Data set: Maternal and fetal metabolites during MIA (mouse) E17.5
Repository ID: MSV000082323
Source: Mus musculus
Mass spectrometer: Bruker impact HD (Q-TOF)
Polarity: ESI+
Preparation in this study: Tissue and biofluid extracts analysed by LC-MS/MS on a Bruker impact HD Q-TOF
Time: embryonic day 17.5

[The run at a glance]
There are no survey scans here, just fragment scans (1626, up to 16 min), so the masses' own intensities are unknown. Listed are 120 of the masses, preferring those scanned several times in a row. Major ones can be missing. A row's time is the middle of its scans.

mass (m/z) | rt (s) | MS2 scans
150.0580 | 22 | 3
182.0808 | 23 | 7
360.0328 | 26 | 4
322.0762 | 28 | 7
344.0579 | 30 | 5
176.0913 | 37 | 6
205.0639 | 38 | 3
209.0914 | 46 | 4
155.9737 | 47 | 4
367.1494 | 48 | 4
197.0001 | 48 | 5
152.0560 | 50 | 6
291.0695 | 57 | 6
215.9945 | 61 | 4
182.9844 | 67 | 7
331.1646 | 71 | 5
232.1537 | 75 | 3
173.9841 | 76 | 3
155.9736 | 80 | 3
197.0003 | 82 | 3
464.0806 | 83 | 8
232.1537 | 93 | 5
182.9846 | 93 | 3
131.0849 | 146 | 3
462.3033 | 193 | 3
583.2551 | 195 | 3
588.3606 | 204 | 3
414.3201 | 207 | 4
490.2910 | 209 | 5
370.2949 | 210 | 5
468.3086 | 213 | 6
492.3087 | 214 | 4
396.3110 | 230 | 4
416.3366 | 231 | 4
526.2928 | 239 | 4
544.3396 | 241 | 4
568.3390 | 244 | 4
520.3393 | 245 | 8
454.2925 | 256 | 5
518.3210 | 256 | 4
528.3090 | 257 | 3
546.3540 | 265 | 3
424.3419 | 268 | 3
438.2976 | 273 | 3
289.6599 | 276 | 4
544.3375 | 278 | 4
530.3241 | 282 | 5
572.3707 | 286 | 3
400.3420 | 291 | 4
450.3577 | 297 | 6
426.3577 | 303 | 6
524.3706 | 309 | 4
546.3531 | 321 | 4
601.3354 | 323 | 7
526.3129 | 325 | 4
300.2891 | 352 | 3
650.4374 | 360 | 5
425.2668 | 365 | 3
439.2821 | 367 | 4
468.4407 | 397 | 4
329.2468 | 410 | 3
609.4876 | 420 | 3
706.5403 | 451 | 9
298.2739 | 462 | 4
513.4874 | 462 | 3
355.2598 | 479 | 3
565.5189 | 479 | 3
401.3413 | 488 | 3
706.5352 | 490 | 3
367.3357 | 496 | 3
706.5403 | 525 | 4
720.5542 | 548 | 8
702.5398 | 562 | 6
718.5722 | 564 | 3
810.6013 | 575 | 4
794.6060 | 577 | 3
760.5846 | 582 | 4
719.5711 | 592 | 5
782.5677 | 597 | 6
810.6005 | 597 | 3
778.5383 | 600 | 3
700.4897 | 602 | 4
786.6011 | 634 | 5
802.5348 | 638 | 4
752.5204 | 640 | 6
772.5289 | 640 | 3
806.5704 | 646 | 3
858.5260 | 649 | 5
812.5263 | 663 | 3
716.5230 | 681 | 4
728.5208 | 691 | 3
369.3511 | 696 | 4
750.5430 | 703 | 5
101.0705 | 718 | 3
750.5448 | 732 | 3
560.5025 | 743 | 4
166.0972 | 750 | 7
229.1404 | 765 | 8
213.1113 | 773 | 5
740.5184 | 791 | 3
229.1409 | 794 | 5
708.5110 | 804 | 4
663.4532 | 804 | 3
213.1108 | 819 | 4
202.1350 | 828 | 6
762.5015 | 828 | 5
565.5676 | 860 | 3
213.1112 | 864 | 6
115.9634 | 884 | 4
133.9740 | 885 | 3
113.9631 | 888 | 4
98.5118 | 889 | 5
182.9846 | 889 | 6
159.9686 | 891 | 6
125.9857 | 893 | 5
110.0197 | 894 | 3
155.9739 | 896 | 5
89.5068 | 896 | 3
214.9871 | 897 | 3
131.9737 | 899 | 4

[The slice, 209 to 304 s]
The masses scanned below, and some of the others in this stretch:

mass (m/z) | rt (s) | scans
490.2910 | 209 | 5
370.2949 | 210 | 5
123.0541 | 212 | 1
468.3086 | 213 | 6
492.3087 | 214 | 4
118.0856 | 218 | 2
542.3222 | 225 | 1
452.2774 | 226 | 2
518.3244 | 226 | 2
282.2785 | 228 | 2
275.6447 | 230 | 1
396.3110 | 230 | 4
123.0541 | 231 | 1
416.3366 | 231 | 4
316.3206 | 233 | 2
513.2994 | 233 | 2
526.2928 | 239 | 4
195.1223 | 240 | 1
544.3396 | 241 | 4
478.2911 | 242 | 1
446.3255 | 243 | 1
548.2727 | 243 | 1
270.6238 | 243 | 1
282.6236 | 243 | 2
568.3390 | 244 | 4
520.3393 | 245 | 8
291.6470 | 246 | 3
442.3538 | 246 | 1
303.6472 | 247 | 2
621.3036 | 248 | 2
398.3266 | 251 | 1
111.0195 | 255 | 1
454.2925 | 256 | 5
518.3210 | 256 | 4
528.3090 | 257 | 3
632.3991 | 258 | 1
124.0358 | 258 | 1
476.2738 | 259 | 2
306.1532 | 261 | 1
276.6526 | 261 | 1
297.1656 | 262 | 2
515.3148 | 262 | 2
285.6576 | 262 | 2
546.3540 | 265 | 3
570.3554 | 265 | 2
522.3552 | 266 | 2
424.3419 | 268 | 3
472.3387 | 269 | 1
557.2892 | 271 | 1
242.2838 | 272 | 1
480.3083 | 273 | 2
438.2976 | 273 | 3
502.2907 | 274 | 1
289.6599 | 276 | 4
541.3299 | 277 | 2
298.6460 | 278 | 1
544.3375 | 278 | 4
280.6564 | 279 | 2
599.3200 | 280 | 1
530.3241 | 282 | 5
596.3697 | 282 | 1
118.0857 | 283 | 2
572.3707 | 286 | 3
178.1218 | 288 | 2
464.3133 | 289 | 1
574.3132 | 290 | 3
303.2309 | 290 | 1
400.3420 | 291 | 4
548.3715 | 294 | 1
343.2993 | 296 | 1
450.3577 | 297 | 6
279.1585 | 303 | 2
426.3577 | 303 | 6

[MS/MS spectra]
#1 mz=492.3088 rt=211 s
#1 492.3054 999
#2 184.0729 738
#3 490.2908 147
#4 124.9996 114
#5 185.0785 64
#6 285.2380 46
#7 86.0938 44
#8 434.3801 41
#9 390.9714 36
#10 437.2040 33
Likely formula C24H46NO7P ([M+H]+, ion C24H47NO7P+). (p = 0.81). Likely class: Glycerophospholipids.
Peaks: m/z 124.9996 C2H6O4P+; m/z 184.0729 C5H15NO4P+; m/z 492.3054 precursor

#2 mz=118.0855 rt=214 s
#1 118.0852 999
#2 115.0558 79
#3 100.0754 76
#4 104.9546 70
The ion is C5H12NO2+. A better scan would help confirm this.

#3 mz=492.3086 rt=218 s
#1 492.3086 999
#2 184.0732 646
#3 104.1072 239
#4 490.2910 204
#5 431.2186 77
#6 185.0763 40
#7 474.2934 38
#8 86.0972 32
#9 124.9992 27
Tentatively the lipid LPC 16:2 (C24H46NO7P, [M+H]+). A better scan would help confirm this. (p = 0.69).
Peaks: m/z 86.0972 C5H12N+; m/z 104.1072 C5H14NO+; m/z 124.9992 C2H6O4P+; m/z 184.0732 C5H15NO4P+; m/z 492.3086 precursor

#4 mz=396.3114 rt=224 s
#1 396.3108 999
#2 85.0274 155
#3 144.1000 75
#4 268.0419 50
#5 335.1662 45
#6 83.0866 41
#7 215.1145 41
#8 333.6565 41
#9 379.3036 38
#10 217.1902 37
Best ion formula, uncertain: C23H42NO4+.

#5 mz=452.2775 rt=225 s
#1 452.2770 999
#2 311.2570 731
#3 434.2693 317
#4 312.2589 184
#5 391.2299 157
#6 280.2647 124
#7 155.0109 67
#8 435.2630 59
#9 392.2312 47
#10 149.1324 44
lysophosphatidylethanolamine; LPE 16:1; C21H42NO7P; [M+H]+.
Peaks: m/z 149.1324 C11H17+; m/z 155.0109 C3H8O5P+; m/z 311.2570 C19H35O3+; m/z 452.2770 precursor

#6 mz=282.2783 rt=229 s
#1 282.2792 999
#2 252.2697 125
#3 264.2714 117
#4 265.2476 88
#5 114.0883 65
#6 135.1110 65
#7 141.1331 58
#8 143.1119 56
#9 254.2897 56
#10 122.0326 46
Best ion formula, uncertain: C18H36NO+.

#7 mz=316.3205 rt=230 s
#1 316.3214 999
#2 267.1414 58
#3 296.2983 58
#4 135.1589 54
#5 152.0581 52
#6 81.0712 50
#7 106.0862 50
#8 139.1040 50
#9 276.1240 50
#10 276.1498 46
Best ion formula, uncertain: C19H42NO2+. A better scan would help confirm this.

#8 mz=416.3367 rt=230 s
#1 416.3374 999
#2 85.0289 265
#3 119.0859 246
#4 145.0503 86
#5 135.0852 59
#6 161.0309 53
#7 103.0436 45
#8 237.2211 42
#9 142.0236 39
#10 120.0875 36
Best ion formula, uncertain: C23H46NO5+. (p = 0.56). Likely class: Fatty Acyls.
Peaks: m/z 85.0289 C4H5O2+; m/z 119.0859 C9H11+; m/z 237.2211 C16H29O+; m/z 416.3374 precursor

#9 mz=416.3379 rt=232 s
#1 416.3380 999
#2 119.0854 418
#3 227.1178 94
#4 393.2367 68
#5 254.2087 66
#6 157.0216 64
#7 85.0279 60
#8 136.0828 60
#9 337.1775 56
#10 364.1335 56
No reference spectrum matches. No confident formula. By mass alone: 119.0854 C9H11+, 85.0279 C4H5O2+.

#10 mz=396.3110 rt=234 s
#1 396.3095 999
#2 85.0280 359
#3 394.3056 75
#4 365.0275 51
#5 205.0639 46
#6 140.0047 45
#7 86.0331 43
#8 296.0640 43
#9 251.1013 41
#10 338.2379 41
Best ion formula, uncertain: C23H42NO4+.

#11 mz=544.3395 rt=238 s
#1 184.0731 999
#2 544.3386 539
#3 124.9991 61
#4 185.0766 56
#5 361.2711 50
Likely formula C28H50NO7P ([M+H]+, ion C28H51NO7P+). (p = 0.97). Likely class: Glycerophospholipids.
Peaks: m/z 124.9991 C2H6O4P+; m/z 184.0731 C5H15NO4P+; m/z 361.2711 C23H37O3+

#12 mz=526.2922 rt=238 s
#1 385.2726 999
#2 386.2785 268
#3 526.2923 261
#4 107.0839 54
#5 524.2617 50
[M+H]+ of LPE 22:6, C27H44NO7P (rule-based lipid annotation).
Peaks: m/z 385.2726 C25H37O3+; m/z 526.2923 precursor

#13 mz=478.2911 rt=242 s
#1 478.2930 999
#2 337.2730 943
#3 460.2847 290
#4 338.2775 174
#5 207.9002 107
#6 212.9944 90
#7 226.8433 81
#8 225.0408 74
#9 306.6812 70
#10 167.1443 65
[M+H]+ of LPE 18:2, C23H44NO7P (rule-based lipid annotation). Double-bond position and branching are not determined.
Peaks: m/z 212.9944 C8H6O5P+; m/z 337.2730 C21H37O3+; m/z 478.2930 precursor

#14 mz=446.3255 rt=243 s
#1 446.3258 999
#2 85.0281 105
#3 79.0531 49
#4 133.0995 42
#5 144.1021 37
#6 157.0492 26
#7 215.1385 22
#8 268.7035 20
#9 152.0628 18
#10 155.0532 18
Best ion formula, uncertain: C27H44NO4+.

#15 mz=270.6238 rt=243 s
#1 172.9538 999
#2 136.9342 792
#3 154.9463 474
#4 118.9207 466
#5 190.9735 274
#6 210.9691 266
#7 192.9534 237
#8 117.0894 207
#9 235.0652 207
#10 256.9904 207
Likely inorganic or metal-containing ion. (p = 0.65)

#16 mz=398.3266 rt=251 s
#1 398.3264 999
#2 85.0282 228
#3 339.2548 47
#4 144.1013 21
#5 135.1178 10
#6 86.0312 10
Likely formula C23H44NO4 ([M]+, ion C23H44NO4+). (p = 0.99). Likely class: Fatty Acyls.
Peaks: m/z 85.0282 C4H5O2+; m/z 144.1013 C7H14NO2+; m/z 398.3264 precursor

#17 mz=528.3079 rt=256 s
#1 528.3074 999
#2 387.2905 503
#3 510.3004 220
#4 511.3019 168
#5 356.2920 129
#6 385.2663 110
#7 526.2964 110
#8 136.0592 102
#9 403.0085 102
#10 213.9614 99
Lipid: LPE 22:5 (C27H46NO7P, [M+H]+).
Peaks: m/z 136.0592 C4H10NO4+; m/z 387.2905 C25H39O3+; m/z 511.3019 C27H46NO6P+•; m/z 528.3074 precursor

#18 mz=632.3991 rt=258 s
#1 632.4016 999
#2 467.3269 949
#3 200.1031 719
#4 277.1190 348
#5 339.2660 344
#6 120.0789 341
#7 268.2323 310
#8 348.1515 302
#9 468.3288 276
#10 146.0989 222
Best ion formula, uncertain: C33H54N5O7+. (p = 0.54).
Peaks: m/z 200.1031 C8H14N3O3+; m/z 277.1190 C14H17N2O4+; m/z 348.1515 C12H22N5O7+; m/z 467.3269 C29H43N2O3+; m/z 632.4016 precursor
Candidates for C33H53N5O7 [M+H]+, with the chance of each: 0.20 CCCCCCCCCCCCCC(=O)NCC(=O)NC(C)C(=O)NC(CCC(N)=O)C(=O)NC(Cc1ccccc1)C(=O)O; 0.80 something else

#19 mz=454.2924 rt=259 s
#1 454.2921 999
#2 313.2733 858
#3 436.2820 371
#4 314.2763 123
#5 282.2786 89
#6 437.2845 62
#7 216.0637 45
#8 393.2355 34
LPE 16:0, C21H44NO7P, [M+H]+; lysophosphatidylethanolamine by its class-specific fragments.
Peaks: m/z 216.0637 C5H15NO6P+; m/z 282.2786 C18H36NO+; m/z 313.2733 C19H37O3+; m/z 436.2820 C21H43NO6P+ (loss of H2O); m/z 454.2921 precursor

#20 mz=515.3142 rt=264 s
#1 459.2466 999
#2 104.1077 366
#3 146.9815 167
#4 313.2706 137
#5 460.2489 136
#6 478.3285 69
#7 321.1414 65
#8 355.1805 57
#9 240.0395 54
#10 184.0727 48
Best ion formula, uncertain: C26H47N2O6S+. Another ion of the same compound would help confirm this. Much of the strong signal is not assigned to this ion.

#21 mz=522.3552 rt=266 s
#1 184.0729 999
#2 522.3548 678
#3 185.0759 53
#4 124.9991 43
The ion is C26H53NO7P+. (p = 1.00). Likely class: Glycerophospholipids.
Peaks: m/z 124.9991 C2H6O4P+; m/z 184.0729 C5H15NO4P+; m/z 522.3548 precursor

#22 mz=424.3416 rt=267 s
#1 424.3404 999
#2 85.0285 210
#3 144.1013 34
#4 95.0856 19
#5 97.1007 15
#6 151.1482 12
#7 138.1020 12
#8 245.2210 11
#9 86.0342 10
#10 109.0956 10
The ion is C25H46NO4+. A better scan would help confirm this. (p = 0.95).
Peaks: m/z 85.0285 C4H5O2+; m/z 95.0856 C7H11+; m/z 97.1007 C7H13+; m/z 144.1013 C7H14NO2+; m/z 151.1482 C11H19+; m/z 424.3404 precursor

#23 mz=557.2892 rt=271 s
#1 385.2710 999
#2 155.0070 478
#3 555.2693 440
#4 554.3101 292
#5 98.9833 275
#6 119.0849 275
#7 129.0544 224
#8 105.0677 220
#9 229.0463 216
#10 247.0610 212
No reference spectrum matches. No confident formula. By mass alone: 129.0544 C6H9O3+, 119.0849 C9H11+.

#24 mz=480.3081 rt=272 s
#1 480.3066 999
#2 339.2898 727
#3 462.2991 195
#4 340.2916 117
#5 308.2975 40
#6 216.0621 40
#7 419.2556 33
lysophosphatidylethanolamine; LPE 18:1; C23H46NO7P; [M+H]+.
Peaks: m/z 216.0621 C5H15NO6P+; m/z 339.2898 C21H39O3+; m/z 419.2556 C21H40O6P+ (loss of C2H7NO); m/z 462.2991 C23H45NO6P+ (loss of H2O); m/z 480.3066 precursor

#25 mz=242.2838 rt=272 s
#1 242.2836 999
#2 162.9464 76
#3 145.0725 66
The ion is C16H36N+. A better scan would help confirm this.

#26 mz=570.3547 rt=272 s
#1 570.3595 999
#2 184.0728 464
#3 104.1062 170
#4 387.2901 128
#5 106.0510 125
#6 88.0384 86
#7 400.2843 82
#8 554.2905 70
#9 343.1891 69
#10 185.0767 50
Lipid: LPC 22:5 (C30H52NO7P, [M+H]+). The chain is known only by its carbons and double bonds.
Peaks: m/z 88.0384 C3H6NO2+; m/z 104.1062 C5H14NO+; m/z 184.0728 C5H15NO4P+; m/z 343.1891 C14H32O7P+; m/z 387.2901 C25H39O3+; m/z 400.2843 C25H38NO3+; m/z 570.3595 precursor

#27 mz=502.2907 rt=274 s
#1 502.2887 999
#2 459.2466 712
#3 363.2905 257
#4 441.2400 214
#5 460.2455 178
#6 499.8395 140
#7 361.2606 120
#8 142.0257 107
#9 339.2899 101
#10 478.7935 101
Appears at about the same time as scan 24, and together they fit one molecule, C23H46NO7P, as [M+H]+ there and [M+Na]+ here. Likely the lipid LPE 18:1 (C23H46NO7P, [M+Na]+). (p = 0.72).
Peaks: m/z 339.2899 C21H39O3+; m/z 459.2466 C21H41NaO7P+ (loss of C2H5N)

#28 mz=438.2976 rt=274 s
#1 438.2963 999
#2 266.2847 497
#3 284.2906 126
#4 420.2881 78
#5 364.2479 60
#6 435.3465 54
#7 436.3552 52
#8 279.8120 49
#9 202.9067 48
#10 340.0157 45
Tentatively the lipid LPE O-16:1 (C21H44NO6P, [M+H]+). (p = 0.58).
Peaks: m/z 266.2847 C18H36N+; m/z 420.2881 C21H43NO5P+ (loss of H2O); m/z 438.2963 precursor

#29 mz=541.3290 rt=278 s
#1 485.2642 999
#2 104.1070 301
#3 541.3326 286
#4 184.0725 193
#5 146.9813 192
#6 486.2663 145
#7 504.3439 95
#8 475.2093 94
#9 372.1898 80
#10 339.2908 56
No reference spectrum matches. No confident formula. Losses from the precursor: C4H8 to 485.2642. By mass alone: 104.1070 C5H14NO+. Commonly read as 104.1070 (choline), though other structures fit.

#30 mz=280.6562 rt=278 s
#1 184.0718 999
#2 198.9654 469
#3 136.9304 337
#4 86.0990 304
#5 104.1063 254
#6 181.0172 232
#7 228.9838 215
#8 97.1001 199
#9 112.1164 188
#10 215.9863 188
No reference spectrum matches. No confident formula.

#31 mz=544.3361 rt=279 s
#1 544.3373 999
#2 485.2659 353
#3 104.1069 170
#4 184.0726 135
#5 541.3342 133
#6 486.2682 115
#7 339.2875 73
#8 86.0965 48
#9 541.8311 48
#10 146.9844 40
The ion is C26H52NNaO7P+.

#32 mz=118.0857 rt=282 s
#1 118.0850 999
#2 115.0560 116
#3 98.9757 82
The ion is C5H12NO2+. A better scan would help confirm this.

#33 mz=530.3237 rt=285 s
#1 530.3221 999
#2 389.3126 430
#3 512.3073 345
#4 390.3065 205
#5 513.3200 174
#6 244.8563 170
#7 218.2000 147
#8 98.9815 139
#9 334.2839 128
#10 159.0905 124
The ion is C27H49NO7P+. A better scan would help confirm this.

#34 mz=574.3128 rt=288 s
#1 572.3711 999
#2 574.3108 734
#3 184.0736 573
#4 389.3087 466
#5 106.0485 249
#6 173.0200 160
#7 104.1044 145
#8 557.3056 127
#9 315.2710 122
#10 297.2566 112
The ion is C28H49NO9P+. A better scan would help confirm this.

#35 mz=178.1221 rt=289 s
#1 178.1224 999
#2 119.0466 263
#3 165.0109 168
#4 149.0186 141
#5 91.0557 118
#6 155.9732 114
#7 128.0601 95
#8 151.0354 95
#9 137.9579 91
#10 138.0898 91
Best ion formula, uncertain: C11H16NO+.

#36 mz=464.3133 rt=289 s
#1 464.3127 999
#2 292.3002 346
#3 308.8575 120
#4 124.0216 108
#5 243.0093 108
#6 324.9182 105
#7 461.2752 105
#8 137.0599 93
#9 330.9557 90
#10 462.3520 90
The ion is C23H47NO6P+. A better scan would help confirm this.

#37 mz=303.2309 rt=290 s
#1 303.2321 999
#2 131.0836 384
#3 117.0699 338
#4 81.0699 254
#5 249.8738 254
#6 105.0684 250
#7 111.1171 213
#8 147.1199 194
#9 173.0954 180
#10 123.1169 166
The ion is C20H31O2+.

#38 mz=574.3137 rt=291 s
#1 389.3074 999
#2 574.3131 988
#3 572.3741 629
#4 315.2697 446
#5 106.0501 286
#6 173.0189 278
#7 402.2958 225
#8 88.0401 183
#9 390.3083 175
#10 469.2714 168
The ion is C28H49NO9P+. A better scan would help confirm this.

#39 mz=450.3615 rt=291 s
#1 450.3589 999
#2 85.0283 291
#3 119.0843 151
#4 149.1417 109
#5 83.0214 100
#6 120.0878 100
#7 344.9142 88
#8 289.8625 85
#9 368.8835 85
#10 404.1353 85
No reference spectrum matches. No confident formula. By mass alone: 119.0843 C9H11+, 85.0283 C4H5O2+.

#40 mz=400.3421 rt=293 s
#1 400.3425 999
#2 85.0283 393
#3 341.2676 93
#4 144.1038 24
The ion is C23H46NO4+. A better scan would help confirm this. (p = 0.98).
Peaks: m/z 85.0283 C4H5O2+; m/z 341.2676 C20H37O4+ (loss of C3H9N); m/z 400.3425 precursor

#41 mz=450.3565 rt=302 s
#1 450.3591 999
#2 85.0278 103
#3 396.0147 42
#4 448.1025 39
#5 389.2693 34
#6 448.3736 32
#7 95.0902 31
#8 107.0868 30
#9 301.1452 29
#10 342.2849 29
Best ion formula, uncertain: C27H48NO4+.

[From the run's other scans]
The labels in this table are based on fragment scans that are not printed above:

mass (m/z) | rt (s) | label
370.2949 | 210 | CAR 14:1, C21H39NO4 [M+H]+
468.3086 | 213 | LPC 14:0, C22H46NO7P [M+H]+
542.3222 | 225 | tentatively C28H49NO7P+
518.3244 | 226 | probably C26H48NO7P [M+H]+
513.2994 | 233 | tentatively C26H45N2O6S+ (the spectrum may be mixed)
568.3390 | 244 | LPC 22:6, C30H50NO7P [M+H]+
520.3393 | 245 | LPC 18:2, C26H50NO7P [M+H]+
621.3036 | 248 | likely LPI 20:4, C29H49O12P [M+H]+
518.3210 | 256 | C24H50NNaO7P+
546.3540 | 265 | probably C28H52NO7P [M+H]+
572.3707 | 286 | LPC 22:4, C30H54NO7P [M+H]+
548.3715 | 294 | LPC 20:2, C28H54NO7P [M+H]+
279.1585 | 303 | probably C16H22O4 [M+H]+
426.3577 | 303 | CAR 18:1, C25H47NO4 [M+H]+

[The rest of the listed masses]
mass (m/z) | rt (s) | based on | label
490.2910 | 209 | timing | probably [M+Na]+ of the molecule that gives 468.3086 (LPC 14:0)
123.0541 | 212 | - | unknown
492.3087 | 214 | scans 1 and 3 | tentatively LPC 16:2, C24H46NO7P [M+H]+
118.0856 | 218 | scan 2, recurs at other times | probably C5H12NO2+ (perhaps background, or a peak's tail)
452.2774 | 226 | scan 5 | LPE 16:1, C21H42NO7P [M+H]+
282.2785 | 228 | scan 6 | tentatively C18H36NO+
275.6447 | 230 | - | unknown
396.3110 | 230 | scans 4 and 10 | tentatively C23H42NO4+
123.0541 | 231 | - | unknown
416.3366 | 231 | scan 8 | tentatively C23H46NO5+
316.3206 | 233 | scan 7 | tentatively C19H42NO2+
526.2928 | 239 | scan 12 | LPE 22:6, C27H44NO7P [M+H]+
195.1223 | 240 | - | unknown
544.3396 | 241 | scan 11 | probably C28H50NO7P [M+H]+
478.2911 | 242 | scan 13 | LPE 18:2, C23H44NO7P [M+H]+
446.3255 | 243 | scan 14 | tentatively C27H44NO4+
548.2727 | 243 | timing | probably [M+Na]+ of the molecule that gives 526.2928 (LPE 22:6)
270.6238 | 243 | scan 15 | probably an inorganic or metal-containing ion
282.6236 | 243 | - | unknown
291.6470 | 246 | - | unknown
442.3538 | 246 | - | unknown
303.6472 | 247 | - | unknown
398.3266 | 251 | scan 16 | probably C23H44NO4 [M]+
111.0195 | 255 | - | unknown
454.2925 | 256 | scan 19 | LPE 16:0, C21H44NO7P [M+H]+
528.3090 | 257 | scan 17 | LPE 22:5, C27H46NO7P [M+H]+
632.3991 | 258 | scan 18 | tentatively C33H54N5O7+
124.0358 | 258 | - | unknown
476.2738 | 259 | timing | probably [M+Na]+ of the molecule that gives 454.2925 (LPE 16:0)
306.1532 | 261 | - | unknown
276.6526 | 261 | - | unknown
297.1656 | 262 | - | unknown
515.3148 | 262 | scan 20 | tentatively C26H47N2O6S+ (the spectrum may be mixed)
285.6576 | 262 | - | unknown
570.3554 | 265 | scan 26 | LPC 22:5, C30H52NO7P [M+H]+
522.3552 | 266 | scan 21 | C26H53NO7P+
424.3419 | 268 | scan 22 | probably C25H46NO4+
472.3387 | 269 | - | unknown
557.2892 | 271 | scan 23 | unknown
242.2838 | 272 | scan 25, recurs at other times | probably C16H36N+ (perhaps background, or a peak's tail)
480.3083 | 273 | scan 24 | LPE 18:1, C23H46NO7P [M+H]+
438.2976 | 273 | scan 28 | tentatively LPE O-16:1, C21H44NO6P [M+H]+
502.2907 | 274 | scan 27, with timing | probably [M+Na]+ of the molecule that gives 480.3083 (LPE 18:1)
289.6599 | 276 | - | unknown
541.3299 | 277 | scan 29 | unknown
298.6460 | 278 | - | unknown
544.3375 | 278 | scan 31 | probably C26H52NNaO7P+
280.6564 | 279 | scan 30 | unknown
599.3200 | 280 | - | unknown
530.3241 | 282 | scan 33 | probably C27H49NO7P+
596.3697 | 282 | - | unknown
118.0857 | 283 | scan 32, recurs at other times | probably C5H12NO2+ (perhaps background, or a peak's tail)
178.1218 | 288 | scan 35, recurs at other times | tentatively C11H16NO+ (perhaps background, or a peak's tail)
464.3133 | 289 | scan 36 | probably C23H47NO6P+
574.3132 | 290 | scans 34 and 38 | probably C28H49NO9P+
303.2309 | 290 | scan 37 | probably C20H31O2+
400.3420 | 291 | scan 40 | probably C23H46NO4+
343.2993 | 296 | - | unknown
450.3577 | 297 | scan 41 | tentatively C27H48NO4+

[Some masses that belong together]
- At 213 s, 2 masses probably come from one molecule, LPC 14:0 (C22H46NO7P): 468.3086 [M+H]+ and 490.2910 [M+Na]+.
- At 239 s, 2 masses probably come from one molecule, LPE 22:6 (C27H44NO7P): 526.2928 [M+H]+ and 548.2727 [M+Na]+.
- At 256 s, 2 masses probably come from one molecule, LPE 16:0 (C21H44NO7P): 454.2925 [M+H]+ and 476.2738 [M+Na]+.
- At 273 s, 2 masses probably come from one molecule, LPE 18:1 (C23H46NO7P): 480.3083 [M+H]+ and 502.2907 [M+Na]+.